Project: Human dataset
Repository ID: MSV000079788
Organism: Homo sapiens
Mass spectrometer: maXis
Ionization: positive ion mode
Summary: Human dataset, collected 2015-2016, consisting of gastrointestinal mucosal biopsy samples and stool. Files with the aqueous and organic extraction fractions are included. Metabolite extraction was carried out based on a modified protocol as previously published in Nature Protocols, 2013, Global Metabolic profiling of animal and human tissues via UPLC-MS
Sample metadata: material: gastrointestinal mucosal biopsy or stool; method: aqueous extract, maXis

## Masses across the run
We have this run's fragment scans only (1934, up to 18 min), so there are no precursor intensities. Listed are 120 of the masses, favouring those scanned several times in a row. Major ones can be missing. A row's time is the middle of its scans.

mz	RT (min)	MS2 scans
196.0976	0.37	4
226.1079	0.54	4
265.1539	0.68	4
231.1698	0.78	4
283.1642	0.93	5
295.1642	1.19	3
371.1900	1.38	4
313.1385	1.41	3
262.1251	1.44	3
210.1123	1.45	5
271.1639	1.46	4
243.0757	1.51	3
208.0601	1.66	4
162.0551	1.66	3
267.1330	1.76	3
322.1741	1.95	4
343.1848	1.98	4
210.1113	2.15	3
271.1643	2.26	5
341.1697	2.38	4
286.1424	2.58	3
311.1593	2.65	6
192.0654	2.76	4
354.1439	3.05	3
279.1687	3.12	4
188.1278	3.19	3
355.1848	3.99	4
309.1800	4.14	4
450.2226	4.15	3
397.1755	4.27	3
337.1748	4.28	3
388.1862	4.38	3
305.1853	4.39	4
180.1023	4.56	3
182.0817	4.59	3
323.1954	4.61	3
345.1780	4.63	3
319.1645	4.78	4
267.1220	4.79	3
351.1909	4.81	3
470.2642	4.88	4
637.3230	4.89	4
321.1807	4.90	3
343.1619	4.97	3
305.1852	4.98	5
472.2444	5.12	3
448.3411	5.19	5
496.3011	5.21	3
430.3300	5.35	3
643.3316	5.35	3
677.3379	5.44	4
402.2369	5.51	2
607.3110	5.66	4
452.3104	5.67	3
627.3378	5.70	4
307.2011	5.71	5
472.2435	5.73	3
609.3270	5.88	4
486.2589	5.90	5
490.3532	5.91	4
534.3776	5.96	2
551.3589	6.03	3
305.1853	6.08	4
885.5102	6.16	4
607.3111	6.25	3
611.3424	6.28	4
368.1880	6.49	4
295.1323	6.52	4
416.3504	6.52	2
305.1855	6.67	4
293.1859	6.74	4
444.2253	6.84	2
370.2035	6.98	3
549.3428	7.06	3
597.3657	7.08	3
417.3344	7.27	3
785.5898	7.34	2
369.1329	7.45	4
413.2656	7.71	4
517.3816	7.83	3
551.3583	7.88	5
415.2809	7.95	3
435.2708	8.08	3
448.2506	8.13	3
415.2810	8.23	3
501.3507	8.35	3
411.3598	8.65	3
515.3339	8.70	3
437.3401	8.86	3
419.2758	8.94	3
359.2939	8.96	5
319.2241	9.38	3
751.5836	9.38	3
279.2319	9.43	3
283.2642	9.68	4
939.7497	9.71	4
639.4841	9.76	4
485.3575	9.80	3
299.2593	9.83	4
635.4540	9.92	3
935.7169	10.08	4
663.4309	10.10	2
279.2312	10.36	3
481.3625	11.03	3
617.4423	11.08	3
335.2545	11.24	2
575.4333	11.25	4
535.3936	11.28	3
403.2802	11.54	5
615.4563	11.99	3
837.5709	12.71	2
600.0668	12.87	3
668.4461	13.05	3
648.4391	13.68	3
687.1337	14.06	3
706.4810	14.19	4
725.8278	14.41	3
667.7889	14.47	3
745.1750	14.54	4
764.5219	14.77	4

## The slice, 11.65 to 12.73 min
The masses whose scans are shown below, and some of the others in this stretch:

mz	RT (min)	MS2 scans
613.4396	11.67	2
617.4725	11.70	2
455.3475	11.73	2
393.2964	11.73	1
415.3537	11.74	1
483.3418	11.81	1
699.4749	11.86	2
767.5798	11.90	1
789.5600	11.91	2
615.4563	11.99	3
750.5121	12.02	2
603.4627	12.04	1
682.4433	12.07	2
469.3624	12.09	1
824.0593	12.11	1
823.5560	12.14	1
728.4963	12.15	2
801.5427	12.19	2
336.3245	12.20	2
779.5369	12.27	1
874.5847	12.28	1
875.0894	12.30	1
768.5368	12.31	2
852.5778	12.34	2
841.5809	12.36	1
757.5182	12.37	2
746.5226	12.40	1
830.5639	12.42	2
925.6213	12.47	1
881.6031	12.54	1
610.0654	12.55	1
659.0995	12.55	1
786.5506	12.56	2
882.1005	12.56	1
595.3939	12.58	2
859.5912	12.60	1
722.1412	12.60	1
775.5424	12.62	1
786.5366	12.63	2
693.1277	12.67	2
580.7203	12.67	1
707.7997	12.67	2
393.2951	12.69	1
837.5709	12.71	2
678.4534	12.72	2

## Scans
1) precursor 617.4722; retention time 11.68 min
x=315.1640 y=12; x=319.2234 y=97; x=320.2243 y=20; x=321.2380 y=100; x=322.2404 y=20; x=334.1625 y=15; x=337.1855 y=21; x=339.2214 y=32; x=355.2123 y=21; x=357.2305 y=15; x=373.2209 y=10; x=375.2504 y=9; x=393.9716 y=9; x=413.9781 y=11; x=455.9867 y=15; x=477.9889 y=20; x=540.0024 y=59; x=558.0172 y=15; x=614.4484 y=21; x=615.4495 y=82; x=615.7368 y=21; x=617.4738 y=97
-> Tentative composition C36H66NaO6+. This scan alone may not settle the call.

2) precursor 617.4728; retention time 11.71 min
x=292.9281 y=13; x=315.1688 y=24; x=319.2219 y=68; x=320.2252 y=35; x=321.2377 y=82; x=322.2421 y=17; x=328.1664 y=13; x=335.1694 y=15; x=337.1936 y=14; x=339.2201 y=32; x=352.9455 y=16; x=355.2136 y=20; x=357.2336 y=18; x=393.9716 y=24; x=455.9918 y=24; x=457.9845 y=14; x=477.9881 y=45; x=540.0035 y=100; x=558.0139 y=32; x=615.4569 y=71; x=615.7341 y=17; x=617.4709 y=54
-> Tentative composition C36H66NaO6+. This scan alone may not settle the call. Much of the strong signal is not assigned to this ion.

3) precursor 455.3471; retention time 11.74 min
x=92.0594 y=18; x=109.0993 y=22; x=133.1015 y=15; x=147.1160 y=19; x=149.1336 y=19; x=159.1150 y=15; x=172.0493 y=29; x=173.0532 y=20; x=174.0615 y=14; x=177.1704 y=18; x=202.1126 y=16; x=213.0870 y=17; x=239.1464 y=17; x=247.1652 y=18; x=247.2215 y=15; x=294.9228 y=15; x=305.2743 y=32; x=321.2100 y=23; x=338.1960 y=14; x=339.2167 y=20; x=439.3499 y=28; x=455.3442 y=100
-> Tentative composition C25H47N2O5+.

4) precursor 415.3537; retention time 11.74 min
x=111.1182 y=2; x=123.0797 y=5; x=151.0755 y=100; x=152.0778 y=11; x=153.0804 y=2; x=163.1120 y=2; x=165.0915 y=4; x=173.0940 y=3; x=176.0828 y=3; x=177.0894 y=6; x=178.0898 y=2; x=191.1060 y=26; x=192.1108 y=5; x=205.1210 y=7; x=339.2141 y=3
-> Tentative composition C28H47O2+. (p = 0.87).
Structure candidates for C28H46O2 [M+H]+, most likely first:
- CC(C)=CCCC(C)CCCC(C)CCCC1(C)CCc2cc(O)c(C)c(C)c2O1, p=28%
- CC(C)=CCCC(C)CCCC(C)CCCC1(C)CCc2c(C)c(O)cc(C)c2O1, p=13%
- not listed, p=59%
Peak formulas, by exact mass:
- 205.1210 C13H17O2+
- 191.1060 C12H15O2+
- 165.0915 C10H13O2+
- 151.0755 C9H11O2+
- 123.0797 C8H11O+

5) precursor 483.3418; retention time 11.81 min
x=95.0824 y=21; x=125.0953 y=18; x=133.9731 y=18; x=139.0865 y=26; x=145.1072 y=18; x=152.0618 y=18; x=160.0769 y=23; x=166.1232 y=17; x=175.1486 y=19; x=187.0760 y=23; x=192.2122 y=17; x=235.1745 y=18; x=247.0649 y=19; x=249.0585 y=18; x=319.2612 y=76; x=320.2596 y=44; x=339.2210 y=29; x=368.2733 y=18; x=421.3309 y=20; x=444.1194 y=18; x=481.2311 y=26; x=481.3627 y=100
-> Tentative composition C29H48NaO4+. Another ion of the same compound would help confirm this. Much of the strong signal is not assigned to this ion.

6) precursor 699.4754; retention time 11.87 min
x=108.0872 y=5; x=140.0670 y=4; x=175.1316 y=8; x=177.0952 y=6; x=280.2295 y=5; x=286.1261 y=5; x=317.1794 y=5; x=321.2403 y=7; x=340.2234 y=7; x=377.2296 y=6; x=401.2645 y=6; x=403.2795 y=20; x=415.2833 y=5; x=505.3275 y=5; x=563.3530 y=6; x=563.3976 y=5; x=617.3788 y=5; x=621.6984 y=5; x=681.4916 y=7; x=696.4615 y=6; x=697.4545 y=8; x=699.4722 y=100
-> No confident match or formula.

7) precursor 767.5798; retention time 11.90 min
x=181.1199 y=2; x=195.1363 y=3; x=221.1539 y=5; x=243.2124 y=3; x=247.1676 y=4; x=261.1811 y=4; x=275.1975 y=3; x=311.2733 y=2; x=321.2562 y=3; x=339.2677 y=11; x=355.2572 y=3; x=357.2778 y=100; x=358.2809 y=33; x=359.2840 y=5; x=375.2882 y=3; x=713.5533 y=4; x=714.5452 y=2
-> Ion C48H79O7+, likely [M+H]+ of C48H78O7; structure open. (p = 0.89).
Structure candidates for C48H78O7 [M+H]+, most likely first:
- CC(CCC(=O)OC1CCC2(C)C(C1)CC(O)C1C2CCC2(C)C(C(C)CCC(=O)O)CCC12)C1CCC2C3C(O)CC4CC(O)CCC4(C)C3CCC12C, p=12%
- CC(CCC(=O)OC1CCC2(C)C(CCC3C2CC(O)C2(C)C(C(C)CCC(=O)O)CCC32)C1)C1CCC2C3CCC4CC(O)CCC4(C)C3CC(O)C12C, p=8%
- CC(CCC(=O)O)C1CCC2C3C(O)CC4CC(OC(=O)CCC(C)C5CCC6C7CCC8CC(O)CCC8(C)C7CC(O)C56C)CCC4(C)C3CCC12C, p=3%
- CC(CCC(=O)OC1CCC2(C)C(C1)CC(O)C1C2CCC2(C)C(C(C)CCC(=O)O)CCC12)C1CCC2C3CC(O)C4CC(O)CCC4(C)C3CCC12C, p=3%
- CC(CCC(=O)OC1CC2CC(O)CCC2(C)C2CCC3(C)C(C(C)CCC(=O)O)CCC3C12)C1CCC2C3C(O)CC4CC(O)CCC4(C)C3CCC12C, p=3%
- not listed, p=71%
Peak formulas, by exact mass:
- 357.2778 C24H37O2+
- 339.2677 C24H35O+
- 221.1539 C14H21O2+

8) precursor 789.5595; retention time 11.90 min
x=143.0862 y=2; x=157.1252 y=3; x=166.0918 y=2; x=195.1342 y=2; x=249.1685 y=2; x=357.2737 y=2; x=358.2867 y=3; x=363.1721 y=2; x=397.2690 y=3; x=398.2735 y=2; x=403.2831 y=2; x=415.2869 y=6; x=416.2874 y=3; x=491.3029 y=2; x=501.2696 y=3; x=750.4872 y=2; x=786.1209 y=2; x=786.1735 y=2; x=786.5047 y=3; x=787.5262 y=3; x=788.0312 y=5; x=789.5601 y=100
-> Appears at about the same time as scan 7, and the two masses fit one molecule, C48H78O7, as [M+H]+ there and [M+Na]+ here. The ion is then C48H78NaO7+.

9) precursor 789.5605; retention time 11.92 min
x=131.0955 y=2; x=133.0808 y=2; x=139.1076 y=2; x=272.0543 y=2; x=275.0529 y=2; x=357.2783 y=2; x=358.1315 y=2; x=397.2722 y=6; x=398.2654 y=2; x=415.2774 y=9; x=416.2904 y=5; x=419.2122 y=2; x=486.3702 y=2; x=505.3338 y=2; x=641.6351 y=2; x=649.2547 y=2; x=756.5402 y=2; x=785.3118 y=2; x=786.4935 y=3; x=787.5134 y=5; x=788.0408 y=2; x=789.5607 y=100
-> Comes out with scan 7, and together they fit one molecule, C48H78O7, as [M+H]+ there and [M+Na]+ here. The ion is then C48H78NaO7+.

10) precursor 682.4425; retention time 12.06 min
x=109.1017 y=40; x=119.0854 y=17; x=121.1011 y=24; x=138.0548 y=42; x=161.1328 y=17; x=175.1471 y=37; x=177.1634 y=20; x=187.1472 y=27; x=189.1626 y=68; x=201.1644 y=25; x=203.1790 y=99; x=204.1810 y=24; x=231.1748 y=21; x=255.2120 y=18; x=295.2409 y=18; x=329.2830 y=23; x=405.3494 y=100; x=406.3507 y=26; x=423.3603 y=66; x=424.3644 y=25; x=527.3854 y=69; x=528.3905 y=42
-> [M+H]+ of C44H59NO5; a weak lead is 7-Epizucchini factor A, CC1(COC(=O)c2ccccc2)CCC2(C)CCC3(C)C4=C(CCC3(C)C2C1)C1(C)CCC(OC(=O)c2ccc(N)cc2)C(C)(C)C1CC4O or something close to it. (p = 0.51).
Structure candidates for C44H59NO5 [M+H]+, most likely first:
- 7-Epizucchini factor A, CC1(COC(=O)c2ccccc2)CCC2(C)CCC3(C)C4=C(CCC3(C)C2C1)C1(C)CCC(OC(=O)c2ccc(N)cc2)C(C)(C)C1CC4O, p=42%
- not listed, p=58%
Peak formulas, by exact mass:
- 527.3854 C37H51O2+
- 423.3603 C30H47O+
- 405.3494 C30H45+
- 329.2830 C23H37O+
- 295.2409 C22H31+
- 255.2120 C19H27+
- 231.1748 C16H23O+
- 203.1790 C15H23+
- 201.1644 C15H21+
- 189.1626 C14H21+
- 187.1472 C14H19+
- 177.1634 C13H21+
- 175.1471 C13H19+
- 161.1328 C12H17+
- 138.0548 C7H8NO2+
- 121.1011 C9H13+
- 119.0854 C9H11+
- 109.1017 C8H13+

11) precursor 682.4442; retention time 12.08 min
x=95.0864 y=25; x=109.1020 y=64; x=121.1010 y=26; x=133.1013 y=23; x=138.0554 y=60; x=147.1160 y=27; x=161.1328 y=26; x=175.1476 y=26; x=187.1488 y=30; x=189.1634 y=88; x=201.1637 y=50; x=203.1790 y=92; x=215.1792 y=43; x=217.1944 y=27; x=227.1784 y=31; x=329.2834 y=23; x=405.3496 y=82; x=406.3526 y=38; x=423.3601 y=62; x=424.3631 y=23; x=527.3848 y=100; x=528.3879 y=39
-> [M+H]+ of C44H59NO5; a weak lead is 7-Epizucchini factor A, CC1(COC(=O)c2ccccc2)CCC2(C)CCC3(C)C4=C(CCC3(C)C2C1)C1(C)CCC(OC(=O)c2ccc(N)cc2)C(C)(C)C1CC4O or something close to it. (p = 0.51).
Structure candidates for C44H59NO5 [M+H]+, most likely first:
- 7-Epizucchini factor A, CC1(COC(=O)c2ccccc2)CCC2(C)CCC3(C)C4=C(CCC3(C)C2C1)C1(C)CCC(OC(=O)c2ccc(N)cc2)C(C)(C)C1CC4O, p=42%
- not listed, p=58%
Peak formulas, by exact mass:
- 527.3848 C37H51O2+
- 423.3601 C30H47O+
- 405.3496 C30H45+
- 329.2834 C23H37O+
- 227.1784 C17H23+
- 217.1944 C16H25+
- 215.1792 C16H23+
- 203.1790 C15H23+
- 201.1637 C15H21+
- 189.1634 C14H21+
- 187.1488 C14H19+
- 175.1476 C13H19+
- 161.1328 C12H17+
- 147.1160 C11H15+
- 138.0554 C7H8NO2+
- 133.1013 C10H13+
- 121.1010 C9H13+
- 109.1020 C8H13+
- 95.0864 C7H11+

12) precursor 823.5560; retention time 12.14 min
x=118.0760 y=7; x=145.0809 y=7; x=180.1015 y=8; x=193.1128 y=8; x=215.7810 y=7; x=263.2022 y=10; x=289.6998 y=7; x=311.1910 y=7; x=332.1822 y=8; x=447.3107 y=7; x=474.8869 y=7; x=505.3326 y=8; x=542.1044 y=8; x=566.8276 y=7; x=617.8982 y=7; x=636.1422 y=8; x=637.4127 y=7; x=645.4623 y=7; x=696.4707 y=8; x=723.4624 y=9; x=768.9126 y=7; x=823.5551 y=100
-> Tentative composition C48H81NaO7P+. Another ion of the same compound would help confirm this.

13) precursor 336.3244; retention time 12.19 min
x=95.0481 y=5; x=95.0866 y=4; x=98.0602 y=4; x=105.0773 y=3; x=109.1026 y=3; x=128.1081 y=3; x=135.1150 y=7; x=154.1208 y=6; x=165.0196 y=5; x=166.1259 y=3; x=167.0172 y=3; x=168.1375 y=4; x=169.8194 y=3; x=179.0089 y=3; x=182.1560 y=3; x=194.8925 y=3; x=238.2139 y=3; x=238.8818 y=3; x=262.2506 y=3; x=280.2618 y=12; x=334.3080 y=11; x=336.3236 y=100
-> Tentative composition C22H42NO+. This scan alone may not settle the call.

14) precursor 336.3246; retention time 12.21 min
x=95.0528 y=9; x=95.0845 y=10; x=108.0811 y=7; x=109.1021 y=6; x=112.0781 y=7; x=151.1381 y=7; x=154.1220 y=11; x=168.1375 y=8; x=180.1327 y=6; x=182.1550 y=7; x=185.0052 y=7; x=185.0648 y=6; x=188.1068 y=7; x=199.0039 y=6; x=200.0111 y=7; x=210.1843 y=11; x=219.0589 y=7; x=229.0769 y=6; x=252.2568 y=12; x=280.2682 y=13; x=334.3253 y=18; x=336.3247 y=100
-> Tentative composition C22H42NO+.

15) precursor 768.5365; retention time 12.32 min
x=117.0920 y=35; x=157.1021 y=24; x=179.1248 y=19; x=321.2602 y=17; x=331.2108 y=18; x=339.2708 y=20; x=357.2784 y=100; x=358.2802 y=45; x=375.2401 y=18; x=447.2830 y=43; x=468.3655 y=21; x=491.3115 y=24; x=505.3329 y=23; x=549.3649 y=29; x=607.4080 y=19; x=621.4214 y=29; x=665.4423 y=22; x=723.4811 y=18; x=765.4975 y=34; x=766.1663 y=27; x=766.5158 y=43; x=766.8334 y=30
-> Precursor loses C2H7N to 723.4811. By mass alone: 157.1021 C12H13+, 117.0920 C6H13O2+.

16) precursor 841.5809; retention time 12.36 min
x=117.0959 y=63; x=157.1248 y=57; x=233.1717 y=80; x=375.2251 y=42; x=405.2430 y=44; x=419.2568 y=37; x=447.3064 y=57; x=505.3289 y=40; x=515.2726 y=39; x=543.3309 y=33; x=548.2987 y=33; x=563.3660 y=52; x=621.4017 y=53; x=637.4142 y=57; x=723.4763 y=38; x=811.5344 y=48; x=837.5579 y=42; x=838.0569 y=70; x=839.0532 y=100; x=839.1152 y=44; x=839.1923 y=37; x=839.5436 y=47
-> Tentative composition C46H83NO10P+. What was isolated is the M+1 isotope of that ion.

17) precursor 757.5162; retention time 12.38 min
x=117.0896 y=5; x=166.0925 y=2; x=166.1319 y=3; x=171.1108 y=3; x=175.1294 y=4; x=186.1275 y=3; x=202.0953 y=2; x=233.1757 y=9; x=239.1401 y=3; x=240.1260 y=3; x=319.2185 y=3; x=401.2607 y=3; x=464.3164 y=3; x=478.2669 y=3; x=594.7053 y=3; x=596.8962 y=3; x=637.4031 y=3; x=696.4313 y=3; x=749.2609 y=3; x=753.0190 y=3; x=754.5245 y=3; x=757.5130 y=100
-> Tentative composition C43H75NaO7P+. Another ion of the same compound would help confirm this.

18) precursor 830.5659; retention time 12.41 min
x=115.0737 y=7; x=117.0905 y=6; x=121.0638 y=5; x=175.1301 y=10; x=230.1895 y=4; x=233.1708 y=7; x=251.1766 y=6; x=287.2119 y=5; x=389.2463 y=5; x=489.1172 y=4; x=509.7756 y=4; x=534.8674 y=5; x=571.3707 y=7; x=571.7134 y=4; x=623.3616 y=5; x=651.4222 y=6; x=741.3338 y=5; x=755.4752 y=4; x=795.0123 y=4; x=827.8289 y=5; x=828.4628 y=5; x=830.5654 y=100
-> Tentative composition C46H82NNaO8P+. This scan alone may not settle the call.

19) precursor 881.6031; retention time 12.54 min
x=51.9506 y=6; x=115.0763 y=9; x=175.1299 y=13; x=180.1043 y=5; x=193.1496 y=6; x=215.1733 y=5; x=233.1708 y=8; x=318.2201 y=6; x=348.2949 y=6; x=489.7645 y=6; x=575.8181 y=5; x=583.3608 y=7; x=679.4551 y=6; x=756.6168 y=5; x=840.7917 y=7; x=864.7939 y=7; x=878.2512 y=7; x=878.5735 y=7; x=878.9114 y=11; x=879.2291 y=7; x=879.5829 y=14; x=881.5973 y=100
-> Tentative composition C48H86N2O10P+. Another ion of the same compound would help confirm this.

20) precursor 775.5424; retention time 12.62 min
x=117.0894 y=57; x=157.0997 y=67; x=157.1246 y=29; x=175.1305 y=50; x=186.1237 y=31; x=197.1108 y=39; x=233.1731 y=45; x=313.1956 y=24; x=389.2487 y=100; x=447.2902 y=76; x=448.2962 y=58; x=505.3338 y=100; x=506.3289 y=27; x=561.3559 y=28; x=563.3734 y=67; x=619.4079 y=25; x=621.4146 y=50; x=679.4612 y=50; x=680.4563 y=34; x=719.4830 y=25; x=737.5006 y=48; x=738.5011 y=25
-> Tentative composition C42H80O10P+. This scan alone may not settle the call.

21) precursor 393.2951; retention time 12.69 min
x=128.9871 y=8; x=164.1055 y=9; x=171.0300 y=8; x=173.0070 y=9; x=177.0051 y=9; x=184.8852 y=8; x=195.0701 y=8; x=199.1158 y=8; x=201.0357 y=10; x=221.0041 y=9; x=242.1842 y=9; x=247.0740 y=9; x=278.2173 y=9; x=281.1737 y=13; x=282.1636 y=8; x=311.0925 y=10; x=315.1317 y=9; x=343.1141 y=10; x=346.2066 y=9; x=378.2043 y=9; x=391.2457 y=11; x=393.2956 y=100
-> Tentative composition C22H42NaO4+. This scan alone may not settle the call.

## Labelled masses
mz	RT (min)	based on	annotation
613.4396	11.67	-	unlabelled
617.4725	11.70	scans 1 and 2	tentatively C36H66NaO6+
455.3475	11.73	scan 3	tentatively C25H47N2O5+
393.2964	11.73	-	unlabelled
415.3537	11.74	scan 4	tentatively C28H47O2+
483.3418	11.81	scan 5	tentatively C29H48NaO4+ (the spectrum may be mixed)
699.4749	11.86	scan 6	unlabelled
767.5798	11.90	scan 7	probably C48H78O7 [M+H]+
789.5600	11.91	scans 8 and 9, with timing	probably [M+Na]+ of the molecule that gives 767.5798 (C48H78O7)
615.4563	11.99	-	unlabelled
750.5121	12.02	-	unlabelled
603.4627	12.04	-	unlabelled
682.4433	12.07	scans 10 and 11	tentatively 7-Epizucchini factor A or an isomer, C44H59NO5 [M+H]+
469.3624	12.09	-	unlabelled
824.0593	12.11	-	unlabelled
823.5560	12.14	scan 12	tentatively C48H81NaO7P+, in a PEG-type series, so probably a contaminant
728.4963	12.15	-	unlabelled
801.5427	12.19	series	likely an ethoxylated polymer, in a series 44.026 Da apart in neutral mass
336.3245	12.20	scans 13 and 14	tentatively C22H42NO+
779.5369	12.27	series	likely an ethoxylated polymer, in a series 44.026 Da apart in neutral mass
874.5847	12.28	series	likely an ethoxylated polymer, in a series 44.026 Da apart in neutral mass
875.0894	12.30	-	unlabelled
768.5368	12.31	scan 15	unlabelled
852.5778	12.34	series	likely an ethoxylated polymer, in a series 44.026 Da apart in neutral mass
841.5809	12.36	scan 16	perhaps an isotope peak of C46H83NO10P+
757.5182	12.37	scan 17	tentatively C43H75NaO7P+, in a PEG-type series, so probably a contaminant
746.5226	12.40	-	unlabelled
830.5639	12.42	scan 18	tentatively C46H82NNaO8P+, in a PEG-type series, so probably a contaminant
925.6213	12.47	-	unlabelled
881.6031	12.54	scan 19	tentatively C48H86N2O10P+
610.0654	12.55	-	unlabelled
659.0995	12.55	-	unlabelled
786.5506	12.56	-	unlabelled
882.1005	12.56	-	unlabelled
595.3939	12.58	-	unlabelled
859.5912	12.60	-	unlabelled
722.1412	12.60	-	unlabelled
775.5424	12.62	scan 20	tentatively C42H80O10P+
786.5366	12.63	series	likely an ethoxylated polymer, in a series 44.026 Da apart in neutral mass
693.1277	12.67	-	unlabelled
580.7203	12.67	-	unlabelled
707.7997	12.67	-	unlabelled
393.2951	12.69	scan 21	tentatively C22H42NaO4+
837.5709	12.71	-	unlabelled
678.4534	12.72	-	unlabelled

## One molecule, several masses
- At 11.90 min, 2 masses probably come from one molecule, C48H78O7: 767.5798 [M+H]+ and 789.5600 [M+Na]+.